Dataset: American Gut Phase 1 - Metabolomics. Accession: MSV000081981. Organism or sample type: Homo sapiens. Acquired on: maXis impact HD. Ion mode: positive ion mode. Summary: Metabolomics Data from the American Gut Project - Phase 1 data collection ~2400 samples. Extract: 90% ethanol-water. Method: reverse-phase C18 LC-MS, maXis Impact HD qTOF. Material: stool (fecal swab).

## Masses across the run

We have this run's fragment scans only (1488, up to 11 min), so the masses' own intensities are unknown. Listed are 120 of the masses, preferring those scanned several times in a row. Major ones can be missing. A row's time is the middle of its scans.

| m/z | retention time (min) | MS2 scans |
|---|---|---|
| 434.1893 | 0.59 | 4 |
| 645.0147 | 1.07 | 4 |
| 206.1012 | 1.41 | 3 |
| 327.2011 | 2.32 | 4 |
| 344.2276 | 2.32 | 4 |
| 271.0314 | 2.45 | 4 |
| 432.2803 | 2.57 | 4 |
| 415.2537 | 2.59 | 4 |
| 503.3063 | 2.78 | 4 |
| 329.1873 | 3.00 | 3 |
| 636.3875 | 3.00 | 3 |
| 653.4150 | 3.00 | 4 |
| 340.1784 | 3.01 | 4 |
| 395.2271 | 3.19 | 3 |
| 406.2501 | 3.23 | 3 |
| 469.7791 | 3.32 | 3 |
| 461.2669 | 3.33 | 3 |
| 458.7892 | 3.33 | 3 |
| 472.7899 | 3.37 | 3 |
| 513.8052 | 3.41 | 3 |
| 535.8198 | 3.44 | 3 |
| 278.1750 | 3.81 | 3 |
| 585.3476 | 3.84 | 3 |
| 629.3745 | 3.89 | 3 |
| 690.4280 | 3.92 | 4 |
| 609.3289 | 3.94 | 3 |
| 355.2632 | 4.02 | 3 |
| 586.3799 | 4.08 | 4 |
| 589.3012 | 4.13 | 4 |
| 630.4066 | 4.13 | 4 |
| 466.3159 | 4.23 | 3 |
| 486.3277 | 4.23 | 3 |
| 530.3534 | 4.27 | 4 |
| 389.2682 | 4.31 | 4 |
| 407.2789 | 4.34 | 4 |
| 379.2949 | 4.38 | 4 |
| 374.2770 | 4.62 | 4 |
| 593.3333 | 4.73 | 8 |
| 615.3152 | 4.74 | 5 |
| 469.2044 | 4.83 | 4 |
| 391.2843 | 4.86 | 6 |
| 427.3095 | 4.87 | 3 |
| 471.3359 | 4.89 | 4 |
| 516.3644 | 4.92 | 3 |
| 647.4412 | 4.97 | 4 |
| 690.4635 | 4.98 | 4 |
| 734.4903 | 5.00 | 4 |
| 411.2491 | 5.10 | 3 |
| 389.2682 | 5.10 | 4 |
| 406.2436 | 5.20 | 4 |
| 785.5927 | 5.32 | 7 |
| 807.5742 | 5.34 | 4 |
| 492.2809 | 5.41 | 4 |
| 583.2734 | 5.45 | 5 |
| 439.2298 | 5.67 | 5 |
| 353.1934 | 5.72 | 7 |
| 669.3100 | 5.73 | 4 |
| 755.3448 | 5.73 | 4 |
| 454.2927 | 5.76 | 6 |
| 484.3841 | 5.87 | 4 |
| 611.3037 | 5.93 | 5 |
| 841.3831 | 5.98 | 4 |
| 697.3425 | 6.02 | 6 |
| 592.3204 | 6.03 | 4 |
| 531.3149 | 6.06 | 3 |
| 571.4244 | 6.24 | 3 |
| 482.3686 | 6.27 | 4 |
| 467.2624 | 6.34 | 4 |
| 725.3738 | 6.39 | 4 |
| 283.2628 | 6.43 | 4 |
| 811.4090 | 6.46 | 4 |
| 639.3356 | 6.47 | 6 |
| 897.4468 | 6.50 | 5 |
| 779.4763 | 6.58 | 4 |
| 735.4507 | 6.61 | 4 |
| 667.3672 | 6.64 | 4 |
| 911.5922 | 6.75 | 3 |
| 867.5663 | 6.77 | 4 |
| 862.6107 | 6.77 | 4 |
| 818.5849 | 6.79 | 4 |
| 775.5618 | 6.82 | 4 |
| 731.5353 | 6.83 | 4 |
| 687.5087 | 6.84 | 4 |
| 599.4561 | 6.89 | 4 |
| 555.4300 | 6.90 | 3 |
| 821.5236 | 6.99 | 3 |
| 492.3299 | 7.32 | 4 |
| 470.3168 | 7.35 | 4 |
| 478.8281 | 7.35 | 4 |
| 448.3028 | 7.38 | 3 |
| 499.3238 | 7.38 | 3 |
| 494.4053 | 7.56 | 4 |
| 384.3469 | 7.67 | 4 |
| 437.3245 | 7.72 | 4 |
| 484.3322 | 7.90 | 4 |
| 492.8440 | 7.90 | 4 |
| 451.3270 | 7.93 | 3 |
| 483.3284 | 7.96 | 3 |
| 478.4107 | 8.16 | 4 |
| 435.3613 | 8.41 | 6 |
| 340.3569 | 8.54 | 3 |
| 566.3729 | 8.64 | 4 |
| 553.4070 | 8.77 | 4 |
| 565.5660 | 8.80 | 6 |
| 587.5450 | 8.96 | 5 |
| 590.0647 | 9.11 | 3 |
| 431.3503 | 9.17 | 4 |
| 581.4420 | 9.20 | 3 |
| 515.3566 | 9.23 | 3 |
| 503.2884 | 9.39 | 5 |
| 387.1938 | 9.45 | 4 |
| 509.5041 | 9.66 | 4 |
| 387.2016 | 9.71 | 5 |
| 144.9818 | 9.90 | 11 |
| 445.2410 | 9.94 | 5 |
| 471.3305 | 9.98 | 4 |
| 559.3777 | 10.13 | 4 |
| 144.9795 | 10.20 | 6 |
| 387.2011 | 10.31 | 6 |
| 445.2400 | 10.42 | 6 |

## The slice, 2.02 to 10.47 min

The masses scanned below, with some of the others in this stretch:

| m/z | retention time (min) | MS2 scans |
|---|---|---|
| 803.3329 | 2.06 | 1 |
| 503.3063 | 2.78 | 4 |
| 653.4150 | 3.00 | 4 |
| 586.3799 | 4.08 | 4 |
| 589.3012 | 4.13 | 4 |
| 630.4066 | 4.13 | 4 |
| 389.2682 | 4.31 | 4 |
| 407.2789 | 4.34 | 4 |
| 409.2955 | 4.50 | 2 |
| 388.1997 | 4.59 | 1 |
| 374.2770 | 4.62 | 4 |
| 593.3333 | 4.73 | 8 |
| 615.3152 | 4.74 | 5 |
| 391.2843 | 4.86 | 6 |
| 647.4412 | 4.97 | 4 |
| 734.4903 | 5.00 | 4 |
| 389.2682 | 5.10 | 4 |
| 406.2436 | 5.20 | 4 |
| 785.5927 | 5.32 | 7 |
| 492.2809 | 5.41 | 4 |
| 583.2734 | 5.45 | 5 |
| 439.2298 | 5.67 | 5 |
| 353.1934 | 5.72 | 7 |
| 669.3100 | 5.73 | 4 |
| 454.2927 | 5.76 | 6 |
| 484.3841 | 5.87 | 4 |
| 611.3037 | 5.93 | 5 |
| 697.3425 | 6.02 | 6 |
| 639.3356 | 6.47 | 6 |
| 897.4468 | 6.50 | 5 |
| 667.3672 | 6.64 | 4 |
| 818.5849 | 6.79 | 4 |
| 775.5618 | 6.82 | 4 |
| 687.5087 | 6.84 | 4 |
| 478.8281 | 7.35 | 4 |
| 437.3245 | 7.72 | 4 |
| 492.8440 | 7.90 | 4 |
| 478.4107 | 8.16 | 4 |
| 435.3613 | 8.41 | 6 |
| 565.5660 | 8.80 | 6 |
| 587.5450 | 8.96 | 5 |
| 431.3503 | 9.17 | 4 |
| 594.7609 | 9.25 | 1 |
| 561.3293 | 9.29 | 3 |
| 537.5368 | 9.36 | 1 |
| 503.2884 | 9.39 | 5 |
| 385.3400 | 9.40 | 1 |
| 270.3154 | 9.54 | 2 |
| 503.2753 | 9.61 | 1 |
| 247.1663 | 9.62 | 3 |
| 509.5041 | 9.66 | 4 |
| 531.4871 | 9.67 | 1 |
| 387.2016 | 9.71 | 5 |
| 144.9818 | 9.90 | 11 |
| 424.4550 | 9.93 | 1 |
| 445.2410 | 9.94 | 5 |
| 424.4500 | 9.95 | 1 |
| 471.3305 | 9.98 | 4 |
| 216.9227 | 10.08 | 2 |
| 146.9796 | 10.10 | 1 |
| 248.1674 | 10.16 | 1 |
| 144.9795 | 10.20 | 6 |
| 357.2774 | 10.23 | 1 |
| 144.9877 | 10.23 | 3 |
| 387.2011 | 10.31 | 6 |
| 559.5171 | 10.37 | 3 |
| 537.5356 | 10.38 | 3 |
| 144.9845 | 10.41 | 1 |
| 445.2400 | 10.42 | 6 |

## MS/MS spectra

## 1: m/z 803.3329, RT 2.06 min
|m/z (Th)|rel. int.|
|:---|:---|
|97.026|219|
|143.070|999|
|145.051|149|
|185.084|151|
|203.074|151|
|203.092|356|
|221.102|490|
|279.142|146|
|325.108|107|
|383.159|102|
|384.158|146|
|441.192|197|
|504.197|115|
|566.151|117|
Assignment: Fragments with one fitting formula: 143.070 C7H11O3+.

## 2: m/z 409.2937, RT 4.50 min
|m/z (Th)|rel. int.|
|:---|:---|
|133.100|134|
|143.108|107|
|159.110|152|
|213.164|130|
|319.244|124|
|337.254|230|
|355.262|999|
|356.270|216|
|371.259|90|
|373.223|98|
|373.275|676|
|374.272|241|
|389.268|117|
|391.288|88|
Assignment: Tentatively Muricholic acid, CC(CCC(=O)O)C1CCC2C3C(O)C(O)C4CC(O)CCC4(C)C3CCC12C or a related isomer (C24H40O5, [M+H]+). Confidence 0.56.
Possible structures for C24H40O5 [M+H]+ (probability):
Muricholic acid, CC(CCC(=O)O)C1CCC2C3C(O)C(O)C4CC(O)CCC4(C)C3CCC12C: 0.22
cholic acid, CC(CCC(=O)O)C1CCC2C3C(O)CC4CC(O)CCC4(C)C3CC(O)C12C: 0.04
none of these: 0.74
Peak formulas, by exact mass:
133.100 C10H13+
213.164 C16H21+
337.254 C24H33O+
355.262 C24H35O2+
356.270 C24H36O2+•
373.275 C24H37O3+

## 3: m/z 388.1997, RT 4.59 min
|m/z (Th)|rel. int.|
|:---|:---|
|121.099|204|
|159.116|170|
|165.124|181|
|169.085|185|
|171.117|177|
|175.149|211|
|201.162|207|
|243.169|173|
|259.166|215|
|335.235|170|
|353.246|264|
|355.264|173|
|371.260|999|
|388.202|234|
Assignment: Fragments with one fitting formula: 171.117 C13H15+, 159.116 C12H15+.

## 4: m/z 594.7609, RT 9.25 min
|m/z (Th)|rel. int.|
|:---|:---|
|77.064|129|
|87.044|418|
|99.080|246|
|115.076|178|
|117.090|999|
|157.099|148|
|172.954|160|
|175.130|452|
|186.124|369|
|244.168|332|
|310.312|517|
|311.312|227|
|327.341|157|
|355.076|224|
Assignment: Fragments with one fitting formula: 115.076 C6H11O2+, 87.044 C4H7O2+.

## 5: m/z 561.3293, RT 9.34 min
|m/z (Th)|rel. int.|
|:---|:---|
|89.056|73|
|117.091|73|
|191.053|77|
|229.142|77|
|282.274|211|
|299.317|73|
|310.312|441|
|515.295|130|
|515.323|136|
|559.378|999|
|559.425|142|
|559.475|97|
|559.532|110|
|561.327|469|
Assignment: Losses from the precursor: CH2O2 to 515.323. Fragments with one fitting formula: 117.091 C6H13O2+.

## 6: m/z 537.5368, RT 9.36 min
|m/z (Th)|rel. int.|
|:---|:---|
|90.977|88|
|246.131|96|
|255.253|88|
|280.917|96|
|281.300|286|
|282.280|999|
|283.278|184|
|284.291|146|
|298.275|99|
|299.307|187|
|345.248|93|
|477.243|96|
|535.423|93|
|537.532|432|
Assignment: Composition C34H69N2O2+; not identified further. A better scan would help confirm this.

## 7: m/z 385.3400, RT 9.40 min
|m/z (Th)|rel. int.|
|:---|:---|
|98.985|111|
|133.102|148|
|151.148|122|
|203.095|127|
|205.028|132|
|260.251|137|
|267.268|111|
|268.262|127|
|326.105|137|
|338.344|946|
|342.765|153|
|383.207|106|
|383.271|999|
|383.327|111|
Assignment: Ion formula probably C22H45N2O3+. A better scan would help confirm this.

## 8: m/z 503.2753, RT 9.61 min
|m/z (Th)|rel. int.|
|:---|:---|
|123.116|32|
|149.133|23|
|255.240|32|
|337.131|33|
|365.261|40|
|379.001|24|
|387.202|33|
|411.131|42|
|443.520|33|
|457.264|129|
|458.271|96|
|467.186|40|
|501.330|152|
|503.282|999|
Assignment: Fragments with one fitting formula: 149.133 C11H17+, 123.116 C9H15+.

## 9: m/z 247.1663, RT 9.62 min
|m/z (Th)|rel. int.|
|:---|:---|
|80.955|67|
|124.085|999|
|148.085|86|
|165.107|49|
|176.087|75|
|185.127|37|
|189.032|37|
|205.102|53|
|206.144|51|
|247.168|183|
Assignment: Ion formula probably C12H19N6+. A better scan would help confirm this.

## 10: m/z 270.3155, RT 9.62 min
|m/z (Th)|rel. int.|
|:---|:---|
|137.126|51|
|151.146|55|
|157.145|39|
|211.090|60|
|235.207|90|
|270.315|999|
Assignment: Composition C18H40N+; not identified further.

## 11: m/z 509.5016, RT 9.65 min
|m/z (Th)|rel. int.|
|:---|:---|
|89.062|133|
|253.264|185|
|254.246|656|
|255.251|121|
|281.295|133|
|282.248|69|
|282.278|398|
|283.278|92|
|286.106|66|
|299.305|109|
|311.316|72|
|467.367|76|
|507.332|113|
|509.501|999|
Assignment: Composition C32H65N2O2+; not identified further.

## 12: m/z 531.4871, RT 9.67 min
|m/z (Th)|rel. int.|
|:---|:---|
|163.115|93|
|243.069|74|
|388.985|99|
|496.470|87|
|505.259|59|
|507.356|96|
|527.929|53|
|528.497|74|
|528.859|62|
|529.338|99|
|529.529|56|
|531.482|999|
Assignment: Ion formula probably C32H64N2NaO2+. This ion alone may not settle the call.

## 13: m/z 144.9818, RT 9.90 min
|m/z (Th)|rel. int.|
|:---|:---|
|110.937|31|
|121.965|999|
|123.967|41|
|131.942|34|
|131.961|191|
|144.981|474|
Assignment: Reads as inorganic or metal-containing ion. Confidence 0.80.

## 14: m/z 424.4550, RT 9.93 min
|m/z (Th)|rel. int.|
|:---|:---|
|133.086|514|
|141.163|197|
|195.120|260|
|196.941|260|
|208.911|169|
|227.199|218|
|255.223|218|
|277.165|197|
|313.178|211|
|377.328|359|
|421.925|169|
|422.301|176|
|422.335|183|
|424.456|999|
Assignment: Fragments with one fitting formula: 141.163 C10H21+, 133.086 C6H13O3+. Often a marker: 133.086 (polyethylene glycol unit); isomers are possible.

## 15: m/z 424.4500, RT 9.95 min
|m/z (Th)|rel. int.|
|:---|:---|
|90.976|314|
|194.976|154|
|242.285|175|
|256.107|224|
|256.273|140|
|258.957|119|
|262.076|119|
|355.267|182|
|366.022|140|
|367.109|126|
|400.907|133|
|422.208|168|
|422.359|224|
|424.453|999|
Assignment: Ion formula probably C28H58NO+. A better scan would help confirm this. Much of the strong signal is not assigned to this ion.

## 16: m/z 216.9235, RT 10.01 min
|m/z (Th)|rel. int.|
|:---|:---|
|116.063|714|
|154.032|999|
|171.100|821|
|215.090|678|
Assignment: Likely salt cluster ion: C2O2ClF3Na3+. A better scan would help confirm this. Confidence 0.86.

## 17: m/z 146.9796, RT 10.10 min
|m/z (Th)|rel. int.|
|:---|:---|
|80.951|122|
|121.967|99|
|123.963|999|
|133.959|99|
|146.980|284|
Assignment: Reads as inorganic or metal-containing ion. Confidence 0.80.

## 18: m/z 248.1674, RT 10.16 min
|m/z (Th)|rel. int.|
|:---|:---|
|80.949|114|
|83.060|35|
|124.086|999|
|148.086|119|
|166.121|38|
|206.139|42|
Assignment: Unassigned.

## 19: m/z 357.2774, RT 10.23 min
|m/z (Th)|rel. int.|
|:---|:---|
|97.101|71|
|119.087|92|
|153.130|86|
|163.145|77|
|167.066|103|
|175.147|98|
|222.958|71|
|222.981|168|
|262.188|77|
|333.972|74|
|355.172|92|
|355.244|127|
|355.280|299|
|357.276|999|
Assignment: Ion formula probably C24H37O2+. A better scan would help confirm this.

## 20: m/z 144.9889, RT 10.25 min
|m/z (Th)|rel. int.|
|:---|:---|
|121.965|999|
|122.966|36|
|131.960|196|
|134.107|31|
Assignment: Reads as inorganic or metal-containing ion. Confidence 0.80.

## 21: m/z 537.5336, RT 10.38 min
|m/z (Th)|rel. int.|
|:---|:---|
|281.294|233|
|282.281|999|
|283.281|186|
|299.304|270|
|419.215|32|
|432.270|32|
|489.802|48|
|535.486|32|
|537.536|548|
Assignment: Composition C34H69N2O2+; not identified further. A better scan would help confirm this.

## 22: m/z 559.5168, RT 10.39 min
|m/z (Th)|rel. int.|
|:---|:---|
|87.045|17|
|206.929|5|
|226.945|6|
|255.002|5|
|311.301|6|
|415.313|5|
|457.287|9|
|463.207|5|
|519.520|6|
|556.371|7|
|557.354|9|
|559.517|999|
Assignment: Ion formula probably C34H68N2NaO2+. This ion alone may not settle the call.

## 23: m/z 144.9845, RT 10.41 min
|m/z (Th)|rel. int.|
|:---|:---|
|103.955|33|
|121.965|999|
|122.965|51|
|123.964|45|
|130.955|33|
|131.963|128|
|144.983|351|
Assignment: Reads as inorganic or metal-containing ion. A better scan would help confirm this. Confidence 0.66.

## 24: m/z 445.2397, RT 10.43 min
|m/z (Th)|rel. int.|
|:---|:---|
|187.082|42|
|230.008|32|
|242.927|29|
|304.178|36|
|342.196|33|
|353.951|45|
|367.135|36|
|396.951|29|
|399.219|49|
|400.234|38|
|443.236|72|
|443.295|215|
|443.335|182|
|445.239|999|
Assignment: Composition C27H30FN4O+; not identified further. A better scan would help confirm this.

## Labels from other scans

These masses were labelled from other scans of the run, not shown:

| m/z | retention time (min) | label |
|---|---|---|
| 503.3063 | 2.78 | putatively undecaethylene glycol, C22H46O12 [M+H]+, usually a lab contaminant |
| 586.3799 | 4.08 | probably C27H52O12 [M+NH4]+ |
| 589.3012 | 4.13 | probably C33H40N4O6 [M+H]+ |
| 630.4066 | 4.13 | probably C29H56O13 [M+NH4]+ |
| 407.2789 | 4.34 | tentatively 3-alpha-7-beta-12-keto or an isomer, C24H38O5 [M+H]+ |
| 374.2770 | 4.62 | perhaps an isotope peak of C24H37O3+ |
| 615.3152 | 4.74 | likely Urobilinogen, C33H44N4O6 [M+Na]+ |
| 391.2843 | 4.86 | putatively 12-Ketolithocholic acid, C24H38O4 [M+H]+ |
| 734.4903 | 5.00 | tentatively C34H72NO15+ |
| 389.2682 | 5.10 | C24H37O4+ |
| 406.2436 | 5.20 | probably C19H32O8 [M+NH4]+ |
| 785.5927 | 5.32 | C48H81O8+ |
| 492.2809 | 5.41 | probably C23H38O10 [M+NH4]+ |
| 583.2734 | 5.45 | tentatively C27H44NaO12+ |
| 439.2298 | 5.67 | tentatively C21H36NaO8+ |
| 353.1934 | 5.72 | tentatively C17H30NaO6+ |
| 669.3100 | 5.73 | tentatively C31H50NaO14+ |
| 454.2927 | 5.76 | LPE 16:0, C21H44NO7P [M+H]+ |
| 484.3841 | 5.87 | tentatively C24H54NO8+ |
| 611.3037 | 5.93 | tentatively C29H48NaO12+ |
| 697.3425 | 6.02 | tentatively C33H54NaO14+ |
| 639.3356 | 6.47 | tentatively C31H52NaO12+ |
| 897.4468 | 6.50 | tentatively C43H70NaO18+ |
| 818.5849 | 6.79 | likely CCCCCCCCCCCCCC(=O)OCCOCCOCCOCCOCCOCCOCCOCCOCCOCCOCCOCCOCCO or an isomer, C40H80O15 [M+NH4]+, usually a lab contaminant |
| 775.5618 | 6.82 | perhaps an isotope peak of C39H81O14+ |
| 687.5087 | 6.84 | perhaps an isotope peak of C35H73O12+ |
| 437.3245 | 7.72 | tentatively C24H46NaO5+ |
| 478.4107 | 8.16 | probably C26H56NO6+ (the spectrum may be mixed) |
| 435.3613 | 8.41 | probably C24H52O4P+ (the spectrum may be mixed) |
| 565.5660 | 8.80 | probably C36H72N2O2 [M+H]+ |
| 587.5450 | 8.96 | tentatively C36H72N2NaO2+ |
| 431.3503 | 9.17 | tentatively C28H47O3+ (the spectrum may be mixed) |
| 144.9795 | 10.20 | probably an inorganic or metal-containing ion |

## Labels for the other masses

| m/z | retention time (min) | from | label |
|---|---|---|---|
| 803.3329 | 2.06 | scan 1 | unlabelled |
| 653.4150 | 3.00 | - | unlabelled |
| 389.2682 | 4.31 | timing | probably [M+H-H2O]+ of the molecule that gives 407.2789 (tentatively 3-alpha-7-beta-12-keto or an isomer) |
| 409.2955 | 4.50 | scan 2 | tentatively Muricholic acid or an isomer, C24H40O5 [M+H]+ |
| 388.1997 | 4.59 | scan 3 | unlabelled |
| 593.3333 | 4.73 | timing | probably [M+H]+ of the molecule that gives 615.3152 (likely Urobilinogen) |
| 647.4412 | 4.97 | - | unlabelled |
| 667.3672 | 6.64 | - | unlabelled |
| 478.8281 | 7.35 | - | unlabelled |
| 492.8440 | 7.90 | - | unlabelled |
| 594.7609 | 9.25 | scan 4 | unlabelled |
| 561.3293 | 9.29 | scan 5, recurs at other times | unlabelled (perhaps background, or a peak's tail) |
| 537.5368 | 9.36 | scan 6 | probably C34H69N2O2+ |
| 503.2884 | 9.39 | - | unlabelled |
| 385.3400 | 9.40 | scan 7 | tentatively C22H45N2O3+ |
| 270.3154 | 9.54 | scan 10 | probably C18H40N+ |
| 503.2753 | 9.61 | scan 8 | unlabelled |
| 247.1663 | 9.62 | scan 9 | tentatively C12H19N6+ |
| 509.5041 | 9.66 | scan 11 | probably C32H65N2O2+ |
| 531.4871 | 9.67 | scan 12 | tentatively C32H64N2NaO2+ |
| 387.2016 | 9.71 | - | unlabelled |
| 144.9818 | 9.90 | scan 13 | probably an inorganic or metal-containing ion |
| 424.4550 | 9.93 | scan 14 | unlabelled |
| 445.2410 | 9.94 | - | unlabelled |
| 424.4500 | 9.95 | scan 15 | tentatively C28H58NO+ (the spectrum may be mixed) |
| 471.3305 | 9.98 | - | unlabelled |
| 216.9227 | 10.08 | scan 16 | probably a salt cluster ion |
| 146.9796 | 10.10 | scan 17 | probably an inorganic or metal-containing ion |
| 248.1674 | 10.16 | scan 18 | unlabelled |
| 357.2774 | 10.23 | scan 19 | tentatively C24H37O2+ |
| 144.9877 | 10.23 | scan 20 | probably an inorganic or metal-containing ion |
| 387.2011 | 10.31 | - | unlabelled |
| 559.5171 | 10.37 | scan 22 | tentatively C34H68N2NaO2+ |
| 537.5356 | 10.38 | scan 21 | probably C34H69N2O2+ |
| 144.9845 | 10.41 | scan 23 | probably an inorganic or metal-containing ion |
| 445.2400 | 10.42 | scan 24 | probably C27H30FN4O+ |

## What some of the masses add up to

- At 4.34 min, 2 masses probably come from one molecule, tentatively 3-alpha-7-beta-12-keto or an isomer (C24H38O5): 407.2789 [M+H]+ and 389.2682 [M+H-H2O]+.
- At 4.74 min, 2 masses probably come from one molecule, likely Urobilinogen (C33H44N4O6): 615.3152 [M+Na]+ and 593.3333 [M+H]+.